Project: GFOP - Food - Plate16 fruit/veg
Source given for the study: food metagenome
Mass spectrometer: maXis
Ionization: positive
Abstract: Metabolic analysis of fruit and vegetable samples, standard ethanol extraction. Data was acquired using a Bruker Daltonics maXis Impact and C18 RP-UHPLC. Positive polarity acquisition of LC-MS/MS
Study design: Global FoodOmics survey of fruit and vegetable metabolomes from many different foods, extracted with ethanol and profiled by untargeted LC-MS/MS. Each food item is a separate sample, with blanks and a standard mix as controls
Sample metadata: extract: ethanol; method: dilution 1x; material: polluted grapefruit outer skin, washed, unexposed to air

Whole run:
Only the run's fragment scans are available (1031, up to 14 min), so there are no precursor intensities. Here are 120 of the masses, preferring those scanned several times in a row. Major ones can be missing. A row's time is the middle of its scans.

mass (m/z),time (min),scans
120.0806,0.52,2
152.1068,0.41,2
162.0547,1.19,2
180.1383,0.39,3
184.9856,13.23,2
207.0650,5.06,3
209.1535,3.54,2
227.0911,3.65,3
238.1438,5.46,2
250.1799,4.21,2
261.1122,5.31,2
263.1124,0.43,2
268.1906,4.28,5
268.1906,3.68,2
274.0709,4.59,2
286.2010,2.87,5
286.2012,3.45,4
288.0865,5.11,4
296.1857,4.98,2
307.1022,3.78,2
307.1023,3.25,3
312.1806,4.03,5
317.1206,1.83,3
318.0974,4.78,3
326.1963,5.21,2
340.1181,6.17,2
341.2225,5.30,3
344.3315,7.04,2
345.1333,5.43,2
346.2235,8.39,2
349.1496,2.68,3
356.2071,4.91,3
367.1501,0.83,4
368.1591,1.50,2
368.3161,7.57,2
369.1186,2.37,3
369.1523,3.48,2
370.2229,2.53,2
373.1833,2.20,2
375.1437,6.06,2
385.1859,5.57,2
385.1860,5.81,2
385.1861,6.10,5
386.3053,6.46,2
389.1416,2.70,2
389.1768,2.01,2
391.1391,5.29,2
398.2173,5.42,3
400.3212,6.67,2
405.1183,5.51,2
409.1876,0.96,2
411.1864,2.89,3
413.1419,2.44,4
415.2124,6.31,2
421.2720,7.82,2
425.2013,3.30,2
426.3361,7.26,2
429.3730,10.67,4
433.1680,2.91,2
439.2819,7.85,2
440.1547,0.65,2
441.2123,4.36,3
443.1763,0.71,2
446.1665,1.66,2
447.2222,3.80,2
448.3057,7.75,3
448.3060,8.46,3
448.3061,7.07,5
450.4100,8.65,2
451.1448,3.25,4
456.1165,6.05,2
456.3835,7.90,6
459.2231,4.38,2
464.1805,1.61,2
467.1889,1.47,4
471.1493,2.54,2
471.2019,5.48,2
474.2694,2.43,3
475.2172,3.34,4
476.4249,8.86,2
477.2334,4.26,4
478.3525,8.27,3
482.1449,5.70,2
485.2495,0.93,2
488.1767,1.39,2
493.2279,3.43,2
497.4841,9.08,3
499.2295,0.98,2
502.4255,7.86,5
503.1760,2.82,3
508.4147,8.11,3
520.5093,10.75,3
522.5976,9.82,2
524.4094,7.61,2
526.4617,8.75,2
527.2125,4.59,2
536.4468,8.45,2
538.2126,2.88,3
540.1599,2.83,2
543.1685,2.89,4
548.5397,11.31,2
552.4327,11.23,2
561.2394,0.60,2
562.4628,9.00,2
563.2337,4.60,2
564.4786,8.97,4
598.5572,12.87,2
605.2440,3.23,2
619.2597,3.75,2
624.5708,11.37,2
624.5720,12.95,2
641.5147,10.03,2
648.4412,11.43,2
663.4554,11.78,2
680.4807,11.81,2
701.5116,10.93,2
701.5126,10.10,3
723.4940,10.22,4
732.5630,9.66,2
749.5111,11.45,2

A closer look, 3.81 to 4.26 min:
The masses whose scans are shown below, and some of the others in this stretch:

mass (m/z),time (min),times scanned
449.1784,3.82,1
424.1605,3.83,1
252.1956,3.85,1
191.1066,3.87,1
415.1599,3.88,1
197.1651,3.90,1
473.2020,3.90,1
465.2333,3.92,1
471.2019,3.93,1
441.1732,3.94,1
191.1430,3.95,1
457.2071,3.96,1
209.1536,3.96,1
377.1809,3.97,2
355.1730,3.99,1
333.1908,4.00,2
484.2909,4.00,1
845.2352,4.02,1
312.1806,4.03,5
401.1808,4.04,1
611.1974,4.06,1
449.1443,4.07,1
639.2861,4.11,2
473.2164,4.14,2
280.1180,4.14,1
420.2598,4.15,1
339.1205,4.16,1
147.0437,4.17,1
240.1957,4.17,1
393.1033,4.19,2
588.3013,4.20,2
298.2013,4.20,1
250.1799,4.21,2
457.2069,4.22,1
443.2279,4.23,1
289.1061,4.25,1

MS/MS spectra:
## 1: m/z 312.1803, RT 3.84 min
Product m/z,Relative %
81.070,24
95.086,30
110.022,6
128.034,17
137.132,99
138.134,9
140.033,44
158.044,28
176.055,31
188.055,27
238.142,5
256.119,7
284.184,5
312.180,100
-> Likely formula C16H25NO5 ([M+H]+, ion C16H26NO5+). (p = 0.75).
Peak assignments: 312.180 C16H26NO5+ (precursor); 188.055 C7H10NO5+; 176.055 C6H10NO5+; 158.044 C6H8NO4+; 140.033 C6H6NO3+; 137.132 C10H17+; 128.034 C5H6NO3+; 95.086 C7H11+; 81.070 C6H9+

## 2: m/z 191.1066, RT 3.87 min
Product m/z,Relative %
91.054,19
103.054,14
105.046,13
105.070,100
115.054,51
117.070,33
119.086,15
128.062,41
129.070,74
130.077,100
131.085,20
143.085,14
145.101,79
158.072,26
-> Likely formula C12H14O2 ([M+H]+, ion C12H15O2+). (p = 0.95).
Peak assignments: 158.072 C11H10O+•; 145.101 C11H13+; 143.085 C11H11+; 131.085 C10H11+; 130.077 C10H10+•; 129.070 C10H9+; 128.062 C10H8+•; 119.086 C9H11+; 117.070 C9H9+; 115.054 C9H7+; 105.070 C8H9+; 103.054 C8H7+; 91.054 C7H7+
Ranked candidates for C12H14O2 [M+H]+: 3,3,4,7-tetramethyl-2-benzofuran-1-one, Cc1ccc(C)c2c1C(=O)OC2(C)C 0.07; 3,3,5,7-tetramethyl-2-benzofuran-1-one, Cc1cc(C)c2c(c1)C(C)(C)OC2=O 0.07; Cc1ccc(C)c2c1CC(C)OC2=O (in silico) 0.06; not listed 0.80

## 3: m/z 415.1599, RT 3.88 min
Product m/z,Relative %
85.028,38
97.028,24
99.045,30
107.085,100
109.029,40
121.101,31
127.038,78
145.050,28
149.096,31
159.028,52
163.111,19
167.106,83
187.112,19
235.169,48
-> Likely formula C19H26O10 ([M+H]+, ion C19H27O10+). (p = 0.82).
Peak assignments: 235.169 C15H23O2+; 187.112 C13H15O+; 167.106 C10H15O2+; 163.111 C11H15O+; 159.028 C6H7O5+; 149.096 C10H13O+; 145.050 C6H9O4+; 127.038 C6H7O3+; 121.101 C9H13+; 109.029 C6H5O2+; 107.085 C8H11+; 99.045 C5H7O2+; 97.028 C5H5O2+; 85.028 C4H5O2+

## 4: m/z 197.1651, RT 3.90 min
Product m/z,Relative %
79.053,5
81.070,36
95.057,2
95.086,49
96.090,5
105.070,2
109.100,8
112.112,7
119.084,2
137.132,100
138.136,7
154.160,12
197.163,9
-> Likely formula C11H20N2O ([M+H]+, ion C11H21N2O+). (p = 0.85).
Peak assignments: 197.163 C11H21N2O+ (precursor); 137.132 C10H17+; 112.112 C7H14N+; 95.086 C7H11+; 81.070 C6H9+
Ranked candidates for C11H20N2O [M+H]+: (1,7,7-trimethyl-2-bicyclo[2.2.1]heptanyl)urea, CC1(C)C2CCC1(C)C(NC(N)=O)C2 0.17; (1,3,3-trimethyl-2-bicyclo[2.2.1]heptanyl)urea, CC12CCC(C1)C(C)(C)C2NC(N)=O 0.16; (5-isocyanato-1,3,3-trimethylcyclohexyl)methanamine, CC1(C)CC(N=C=O)CC(C)(CN)C1 0.03; not listed 0.64

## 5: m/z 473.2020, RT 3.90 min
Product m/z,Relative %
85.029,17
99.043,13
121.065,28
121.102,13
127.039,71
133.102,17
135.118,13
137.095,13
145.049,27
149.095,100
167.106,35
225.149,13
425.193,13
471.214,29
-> Composition C22H33O11+; not identified further. (p = 0.99).
Peak assignments: 225.149 C13H21O3+; 167.106 C10H15O2+; 149.095 C10H13O+; 145.049 C6H9O4+; 137.095 C9H13O+; 135.118 C10H15+; 133.102 C10H13+; 127.039 C6H7O3+; 121.065 C8H9O+; 99.043 C5H7O2+; 85.029 C4H5O2+

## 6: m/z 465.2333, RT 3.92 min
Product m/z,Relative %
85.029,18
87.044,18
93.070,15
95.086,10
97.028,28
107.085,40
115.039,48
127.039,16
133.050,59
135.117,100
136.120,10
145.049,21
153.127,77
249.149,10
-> Likely formula C21H36O11 ([M+H]+, ion C21H37O11+). (p = 0.89).
Peak assignments: 153.127 C10H17O+; 145.049 C6H9O4+; 135.117 C10H15+; 133.050 C5H9O4+; 127.039 C6H7O3+; 115.039 C5H7O3+; 107.085 C8H11+; 97.028 C5H5O2+; 95.086 C7H11+; 93.070 C7H9+; 87.044 C4H7O2+; 85.029 C4H5O2+

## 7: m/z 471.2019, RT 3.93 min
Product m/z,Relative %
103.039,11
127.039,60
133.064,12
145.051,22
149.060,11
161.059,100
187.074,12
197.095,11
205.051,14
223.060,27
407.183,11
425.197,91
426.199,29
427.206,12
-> [M+H]+ of C26H30O8: Limonin, CC1(C)OC2CC(=O)OCC23C1CC(=O)C1(C)C3CCC2(C)C(c3ccoc3)OC(=O)C3OC321, or an isomer much like it. (p = 0.94).
Peak assignments: 425.197 C25H29O6+; 223.060 C11H11O5+; 161.059 C10H9O2+; 149.060 C9H9O2+; 133.064 C9H9O+; 127.039 C6H7O3+; 103.039 C4H7O3+
Ranked candidates for C26H30O8 [M+H]+: Limonin, CC1(C)OC2CC(=O)OCC23C1CC(=O)C1(C)C3CCC2(C)C(c3ccoc3)OC(=O)C3OC321 0.41; not listed 0.59

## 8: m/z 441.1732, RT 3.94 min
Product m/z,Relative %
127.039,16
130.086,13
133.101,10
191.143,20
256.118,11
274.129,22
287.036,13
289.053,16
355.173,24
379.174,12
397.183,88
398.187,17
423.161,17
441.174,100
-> Likely formula C19H30O10 ([M+Na]+, ion C19H30NaO10+). (p = 0.91).
Peak assignments: 441.174 C19H30NaO10+ (precursor); 423.161 C19H28NaO9+; 397.183 C18H30NaO8+; 355.173 C16H28NaO7+; 289.053 C9H14NaO9+; 287.036 C9H12NaO9+; 191.143 C13H19O+; 133.101 C10H13+; 127.039 C6H7O3+

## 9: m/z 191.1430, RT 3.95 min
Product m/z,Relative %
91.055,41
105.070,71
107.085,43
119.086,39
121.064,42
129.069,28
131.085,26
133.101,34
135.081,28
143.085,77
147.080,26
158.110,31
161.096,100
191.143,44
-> Composition C13H19O+; not identified further. This scan alone may not settle the call. (p = 0.98).
Peak assignments: 191.143 C13H19O+ (precursor); 161.096 C11H13O+; 158.110 C12H14+•; 147.080 C10H11O+; 143.085 C11H11+; 135.081 C9H11O+; 133.101 C10H13+; 131.085 C10H11+; 129.069 C10H9+; 121.064 C8H9O+; 119.086 C9H11+; 107.085 C8H11+; 105.070 C8H9+; 91.055 C7H7+

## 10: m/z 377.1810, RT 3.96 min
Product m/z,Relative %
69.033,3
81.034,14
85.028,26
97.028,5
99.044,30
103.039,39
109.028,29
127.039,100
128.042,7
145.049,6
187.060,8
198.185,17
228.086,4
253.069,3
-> Composition C17H29O9+; not identified further. (p = 0.93).
Peak assignments: 187.060 C8H11O5+; 145.049 C6H9O4+; 127.039 C6H7O3+; 109.028 C6H5O2+; 103.039 C4H7O3+; 99.044 C5H7O2+; 97.028 C5H5O2+; 85.028 C4H5O2+; 81.034 C5H5O+
Ranked candidates for C17H30O10 [M+H-H2O]+: CCCC(C)OC1OC(COC(=O)CC(C)(O)CC(=O)O)C(O)C(O)C1O 0.11; not listed 0.89

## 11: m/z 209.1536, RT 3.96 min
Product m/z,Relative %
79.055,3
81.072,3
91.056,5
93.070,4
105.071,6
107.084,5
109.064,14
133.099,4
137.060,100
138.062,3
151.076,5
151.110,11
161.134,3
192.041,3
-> Likely formula C13H20O2 ([M+H]+, ion C13H21O2+). (p = 0.84).
Peak assignments: 137.060 C8H9O2+; 109.064 C7H9O+
Ranked candidates for C13H20O2 [M+H]+: 4-hexyl-2-methoxyphenol, CCCCCCc1ccc(O)c(OC)c1 0.10; not listed 0.90

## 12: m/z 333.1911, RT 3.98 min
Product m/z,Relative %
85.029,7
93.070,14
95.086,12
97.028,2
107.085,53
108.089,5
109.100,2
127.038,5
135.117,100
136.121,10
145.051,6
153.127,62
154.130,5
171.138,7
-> Likely formula C16H28O7 ([M+H]+, ion C16H29O7+). (p = 0.89). Class: Prenol lipids.
Peak assignments: 171.138 C10H19O2+; 153.127 C10H17O+; 135.117 C10H15+; 107.085 C8H11+; 95.086 C7H11+; 93.070 C7H9+; 85.029 C4H5O2+

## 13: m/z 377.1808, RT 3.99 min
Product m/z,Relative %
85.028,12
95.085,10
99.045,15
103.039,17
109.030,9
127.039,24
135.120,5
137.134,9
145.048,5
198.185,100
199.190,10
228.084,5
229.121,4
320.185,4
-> Composition C17H29O9+; not identified further. This scan alone may not settle the call. Much of the strong signal is not assigned to this ion.

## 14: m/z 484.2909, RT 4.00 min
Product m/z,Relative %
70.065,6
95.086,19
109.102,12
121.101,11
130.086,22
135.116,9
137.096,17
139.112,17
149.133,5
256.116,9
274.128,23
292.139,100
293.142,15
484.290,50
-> Ion formula probably C25H42NO8+. (p = 0.57).
Peak assignments: 484.290 C25H42NO8+ (precursor); 292.139 C12H22NO7+; 274.128 C12H20NO6+; 149.133 C11H17+; 139.112 C9H15O+; 137.096 C9H13O+; 135.116 C10H15+; 130.086 C6H12NO2+; 121.101 C9H13+; 109.102 C8H13+; 95.086 C7H11+; 70.065 C4H8N+

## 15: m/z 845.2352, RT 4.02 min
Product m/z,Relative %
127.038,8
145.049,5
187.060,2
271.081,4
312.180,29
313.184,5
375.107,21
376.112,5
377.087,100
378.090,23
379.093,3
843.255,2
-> Composition C36H45O23+; not identified further. (p = 0.99).
Peak assignments: 377.087 C18H17O9+; 375.107 C19H19O8+; 145.049 C6H9O4+; 127.038 C6H7O3+

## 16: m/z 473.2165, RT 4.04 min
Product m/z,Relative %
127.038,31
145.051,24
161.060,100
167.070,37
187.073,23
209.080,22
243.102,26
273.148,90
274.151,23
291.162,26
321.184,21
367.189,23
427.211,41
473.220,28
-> Likely formula C26H32O8 ([M+H]+, ion C26H33O8+). (p = 0.74).
Peak assignments: 473.220 C26H33O8+ (precursor); 427.211 C25H31O6+; 321.184 C22H25O2+; 273.148 C17H21O3+; 243.102 C15H15O3+; 209.080 C11H13O4+; 167.070 C9H11O3+; 161.060 C10H9O2+; 127.038 C6H7O3+
Ranked candidates for C26H32O8 [M+H]+: CC1(C)OC2CC(=O)OCC23C1CC(O)C1(C)C3CCC2(C)C(c3ccoc3)OC(=O)C3OC321 0.39; Isoobacunoic acid, CC1(C)OC(CC(=O)O)C2(C)C1CC(=O)C1(C)C2CCC2(C)C(c3ccoc3)OC(=O)C3OC321 0.06; not listed 0.55

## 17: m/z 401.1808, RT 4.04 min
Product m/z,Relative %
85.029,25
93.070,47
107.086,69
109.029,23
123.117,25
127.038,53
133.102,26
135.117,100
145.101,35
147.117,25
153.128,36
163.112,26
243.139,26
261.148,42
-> Composition C19H29O9+; not identified further. (p = 0.98).
Peak assignments: 261.148 C16H21O3+; 163.112 C11H15O+; 153.128 C10H17O+; 147.117 C11H15+; 145.101 C11H13+; 135.117 C10H15+; 127.038 C6H7O3+; 123.117 C9H15+; 109.029 C6H5O2+; 107.086 C8H11+; 93.070 C7H9+; 85.029 C4H5O2+

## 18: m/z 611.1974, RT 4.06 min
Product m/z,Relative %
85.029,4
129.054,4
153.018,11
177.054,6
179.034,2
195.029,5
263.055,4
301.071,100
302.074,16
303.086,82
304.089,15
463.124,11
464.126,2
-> Formula C28H34O15, ion [M+H]+. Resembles Hesperidin (COc1ccc(C2CC(=O)c3c(O)cc(OC4OC(COC5OC(C)C(O)C(O)C5O)C(O)C(O)C4O)cc3O2)cc1O) but not peak for peak; possibly an isomer. Alternative with the same formula: Neohesperidin (COc1ccc(C2CC(=O)c3c(O)cc(OC4OC(CO)C(O)C(O)C4OC4OC(C)C(O)C(O)C4O)cc3O2)cc1O).
Peak assignments: 303.086 C16H15O6+; 301.071 C16H13O6+; 263.055 C13H11O6+; 195.029 C9H7O5+; 179.034 C9H7O4+; 177.054 C10H9O3+; 153.018 C7H5O4+; 129.054 C6H9O3+; 85.029 C4H5O2+

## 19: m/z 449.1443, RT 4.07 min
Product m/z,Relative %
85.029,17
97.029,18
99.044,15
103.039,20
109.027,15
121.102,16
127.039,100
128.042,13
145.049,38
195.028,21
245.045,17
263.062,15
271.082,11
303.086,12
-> Likely formula C22H24O10 ([M+H]+, ion C22H25O10+). (p = 0.70).
Peak assignments: 303.086 C16H15O6+; 271.082 C12H15O7+; 195.028 C9H7O5+; 145.049 C6H9O4+; 127.039 C6H7O3+; 103.039 C4H7O3+; 99.044 C5H7O2+; 97.029 C5H5O2+; 85.029 C4H5O2+

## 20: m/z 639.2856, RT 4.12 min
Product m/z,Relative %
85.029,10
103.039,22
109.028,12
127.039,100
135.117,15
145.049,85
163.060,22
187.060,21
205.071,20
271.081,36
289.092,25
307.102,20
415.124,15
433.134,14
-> Likely formula C28H46O16 ([M+H]+, ion C28H47O16+). (p = 0.97). Class: Saccharolipids.
Peak assignments: 433.134 C18H25O12+; 307.102 C12H19O9+; 289.092 C12H17O8+; 271.081 C12H15O7+; 205.071 C8H13O6+; 187.060 C8H11O5+; 163.060 C6H11O5+; 145.049 C6H9O4+; 135.117 C10H15+; 127.039 C6H7O3+; 109.028 C6H5O2+; 103.039 C4H7O3+; 85.029 C4H5O2+

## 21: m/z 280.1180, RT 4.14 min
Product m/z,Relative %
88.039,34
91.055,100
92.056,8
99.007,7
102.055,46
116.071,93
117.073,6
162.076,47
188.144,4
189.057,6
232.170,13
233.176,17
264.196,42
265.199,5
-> Tentatively 4-ethoxy-4-oxo-2-[(2-phenylacetyl)amino]butanoic acid, CCOC(=O)CC(NC(=O)Cc1ccccc1)C(=O)O or a related isomer (C14H17NO5, [M+H]+). (p = 0.50). Class: Carboxylic acids and derivatives.
Peak assignments: 162.076 C6H12NO4+; 116.071 C5H10NO2+; 102.055 C4H8NO2+; 99.007 C4H3O3+; 91.055 C7H7+; 88.039 C3H6NO2+
Ranked candidates for C14H17NO5 [M+H]+: 4-ethoxy-4-oxo-2-[(2-phenylacetyl)amino]butanoic acid, CCOC(=O)CC(NC(=O)Cc1ccccc1)C(=O)O 0.28; not listed 0.72

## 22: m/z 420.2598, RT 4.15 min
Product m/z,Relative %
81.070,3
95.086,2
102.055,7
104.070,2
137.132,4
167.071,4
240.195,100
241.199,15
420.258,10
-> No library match. Tentative formulas, best first: C20H38NO8+ 0.62; C21H42NO3S2+ 0.15. Losses from the precursor: C6H12O6 to 240.195. Low-mass fragments fit 102.055 C4H8NO2+.

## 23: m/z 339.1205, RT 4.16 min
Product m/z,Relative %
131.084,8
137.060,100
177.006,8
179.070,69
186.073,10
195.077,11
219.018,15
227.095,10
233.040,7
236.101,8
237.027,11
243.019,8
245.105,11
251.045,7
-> Ion formula probably C18H20NaO5+. (p = 0.57).
Peak assignments: 195.077 C12H12NaO+; 179.070 C10H11O3+; 137.060 C8H9O2+

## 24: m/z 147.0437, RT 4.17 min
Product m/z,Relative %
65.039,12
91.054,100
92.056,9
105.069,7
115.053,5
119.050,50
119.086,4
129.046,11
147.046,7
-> Composition C9H7O2+; not identified further. May be an in-source fragment. (p = 0.95).
Peak assignments: 119.050 C8H7O+; 91.054 C7H7+; 65.039 C5H5+

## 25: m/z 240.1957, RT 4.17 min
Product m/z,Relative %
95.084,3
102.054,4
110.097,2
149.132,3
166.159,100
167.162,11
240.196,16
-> Likely formula C14H25NO2 ([M+H]+, ion C14H26NO2+). (p = 0.87).
Peak assignments: 240.196 C14H26NO2+ (precursor); 166.159 C11H20N+

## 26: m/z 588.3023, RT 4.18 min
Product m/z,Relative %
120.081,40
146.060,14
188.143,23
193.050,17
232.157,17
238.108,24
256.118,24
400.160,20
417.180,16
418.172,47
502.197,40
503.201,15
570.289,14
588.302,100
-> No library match. Formula: undetermined. Low-mass fragments fit 120.081 C8H10N+.

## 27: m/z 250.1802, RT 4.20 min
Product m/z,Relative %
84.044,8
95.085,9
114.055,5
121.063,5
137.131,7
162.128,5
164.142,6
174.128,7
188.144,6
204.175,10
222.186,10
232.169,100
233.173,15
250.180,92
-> Likely formula C15H23NO2 ([M+H]+, ion C15H24NO2+). (p = 0.76).
Peak assignments: 250.180 C15H24NO2+ (precursor); 232.169 C15H22NO+; 204.175 C14H22N+; 174.128 C12H16N+; 164.142 C11H18N+; 162.128 C11H16N+; 114.055 C5H8NO2+; 95.085 C7H11+; 84.044 C4H6NO+

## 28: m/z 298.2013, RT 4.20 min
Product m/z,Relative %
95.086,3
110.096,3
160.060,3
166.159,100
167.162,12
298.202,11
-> Likely formula C16H27NO4 ([M+H]+, ion C16H28NO4+). (p = 0.73).
Peak assignments: 298.202 C16H28NO4+ (precursor); 166.159 C11H20N+

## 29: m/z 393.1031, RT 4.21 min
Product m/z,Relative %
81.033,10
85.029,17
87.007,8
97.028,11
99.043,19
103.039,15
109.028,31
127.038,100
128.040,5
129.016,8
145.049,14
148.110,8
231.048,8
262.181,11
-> Composition C15H21O12+; not identified further. (p = 0.98).
Peak assignments: 145.049 C6H9O4+; 127.038 C6H7O3+; 109.028 C6H5O2+; 103.039 C4H7O3+; 99.043 C5H7O2+; 97.028 C5H5O2+; 87.007 C3H3O3+; 85.029 C4H5O2+; 81.033 C5H5O+

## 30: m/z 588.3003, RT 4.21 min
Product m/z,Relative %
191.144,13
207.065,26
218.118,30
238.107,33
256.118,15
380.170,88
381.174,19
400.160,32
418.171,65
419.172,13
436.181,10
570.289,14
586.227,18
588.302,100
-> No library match. Formula: undetermined. Losses from the precursor: H2O to 570.289.

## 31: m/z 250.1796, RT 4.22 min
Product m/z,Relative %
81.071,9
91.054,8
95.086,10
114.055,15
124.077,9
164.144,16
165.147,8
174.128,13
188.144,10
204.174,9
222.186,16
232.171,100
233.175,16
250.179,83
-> Ion formula probably C15H24NO2+. Another ion of the same compound would help confirm this.

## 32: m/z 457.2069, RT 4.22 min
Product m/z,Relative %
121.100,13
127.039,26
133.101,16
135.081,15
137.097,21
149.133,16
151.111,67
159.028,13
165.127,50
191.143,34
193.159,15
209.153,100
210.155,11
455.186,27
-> Likely formula C22H32O10 ([M+H]+, ion C22H33O10+). (p = 0.94). Class: Fatty Acyls.
Peak assignments: 209.153 C13H21O2+; 193.159 C13H21O+; 191.143 C13H19O+; 165.127 C11H17O+; 159.028 C6H7O5+; 151.111 C10H15O+; 137.097 C9H13O+; 135.081 C9H11O+; 133.101 C10H13+; 127.039 C6H7O3+; 121.100 C9H13+
Ranked candidates for C22H32O10 [M+H]+: CC1=CC(=O)CC(C)(C)C1C=CC(C)OC1OC(COC(=O)CC(=O)O)C(O)C(O)C1O (in silico) 0.15; not listed 0.85

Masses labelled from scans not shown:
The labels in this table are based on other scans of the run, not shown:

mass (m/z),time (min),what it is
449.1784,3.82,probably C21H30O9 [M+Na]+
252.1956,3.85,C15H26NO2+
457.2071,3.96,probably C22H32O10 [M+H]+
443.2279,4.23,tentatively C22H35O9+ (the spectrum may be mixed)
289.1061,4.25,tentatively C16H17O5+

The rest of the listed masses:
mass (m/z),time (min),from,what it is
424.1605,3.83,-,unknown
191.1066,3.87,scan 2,probably C12H14O2 [M+H]+
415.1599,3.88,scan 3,probably C19H26O10 [M+H]+
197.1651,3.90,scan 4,probably C11H20N2O [M+H]+
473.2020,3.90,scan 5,C22H33O11+
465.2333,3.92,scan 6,probably C21H36O11 [M+H]+
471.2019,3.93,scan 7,"Limonin or an isomer, C26H30O8 [M+H]+"
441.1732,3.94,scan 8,probably C19H30O10 [M+Na]+
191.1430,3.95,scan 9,probably C13H19O+
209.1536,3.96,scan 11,probably C13H20O2 [M+H]+
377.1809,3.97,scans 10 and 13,C17H29O9+
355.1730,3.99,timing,probably [M+Na]+ of the molecule that gives 333.1908 (C16H28O7)
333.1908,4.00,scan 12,probably C16H28O7 [M+H]+
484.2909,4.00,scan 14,tentatively C25H42NO8+
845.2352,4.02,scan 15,C36H45O23+
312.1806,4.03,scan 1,probably C16H25NO5 [M+H]+
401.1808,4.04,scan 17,C19H29O9+
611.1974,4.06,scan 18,"tentatively Hesperidin or an isomer, C28H34O15 [M+H]+"
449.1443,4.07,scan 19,probably C22H24O10 [M+H]+
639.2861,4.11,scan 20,probably C28H46O16 [M+H]+
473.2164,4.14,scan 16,probably C26H32O8 [M+H]+
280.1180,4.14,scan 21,"tentatively 4-ethoxy-4-oxo-2-[(2-phenylacetyl)amino]butanoic acid or an isomer, C14H17NO5 [M+H]+"
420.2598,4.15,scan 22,unknown
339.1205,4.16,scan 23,tentatively C18H20NaO5+
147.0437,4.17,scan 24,probably C9H7O2+
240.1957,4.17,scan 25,probably C14H25NO2 [M+H]+
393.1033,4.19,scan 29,C15H21O12+
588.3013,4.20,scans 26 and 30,unknown
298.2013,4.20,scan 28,probably C16H27NO4 [M+H]+
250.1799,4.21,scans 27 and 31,probably C15H23NO2 [M+H]+
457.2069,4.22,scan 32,probably C22H32O10 [M+H]+

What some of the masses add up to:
- At 4.00 min, 2 masses probably come from one molecule, C16H28O7: 333.1908 [M+H]+ and 355.1730 [M+Na]+.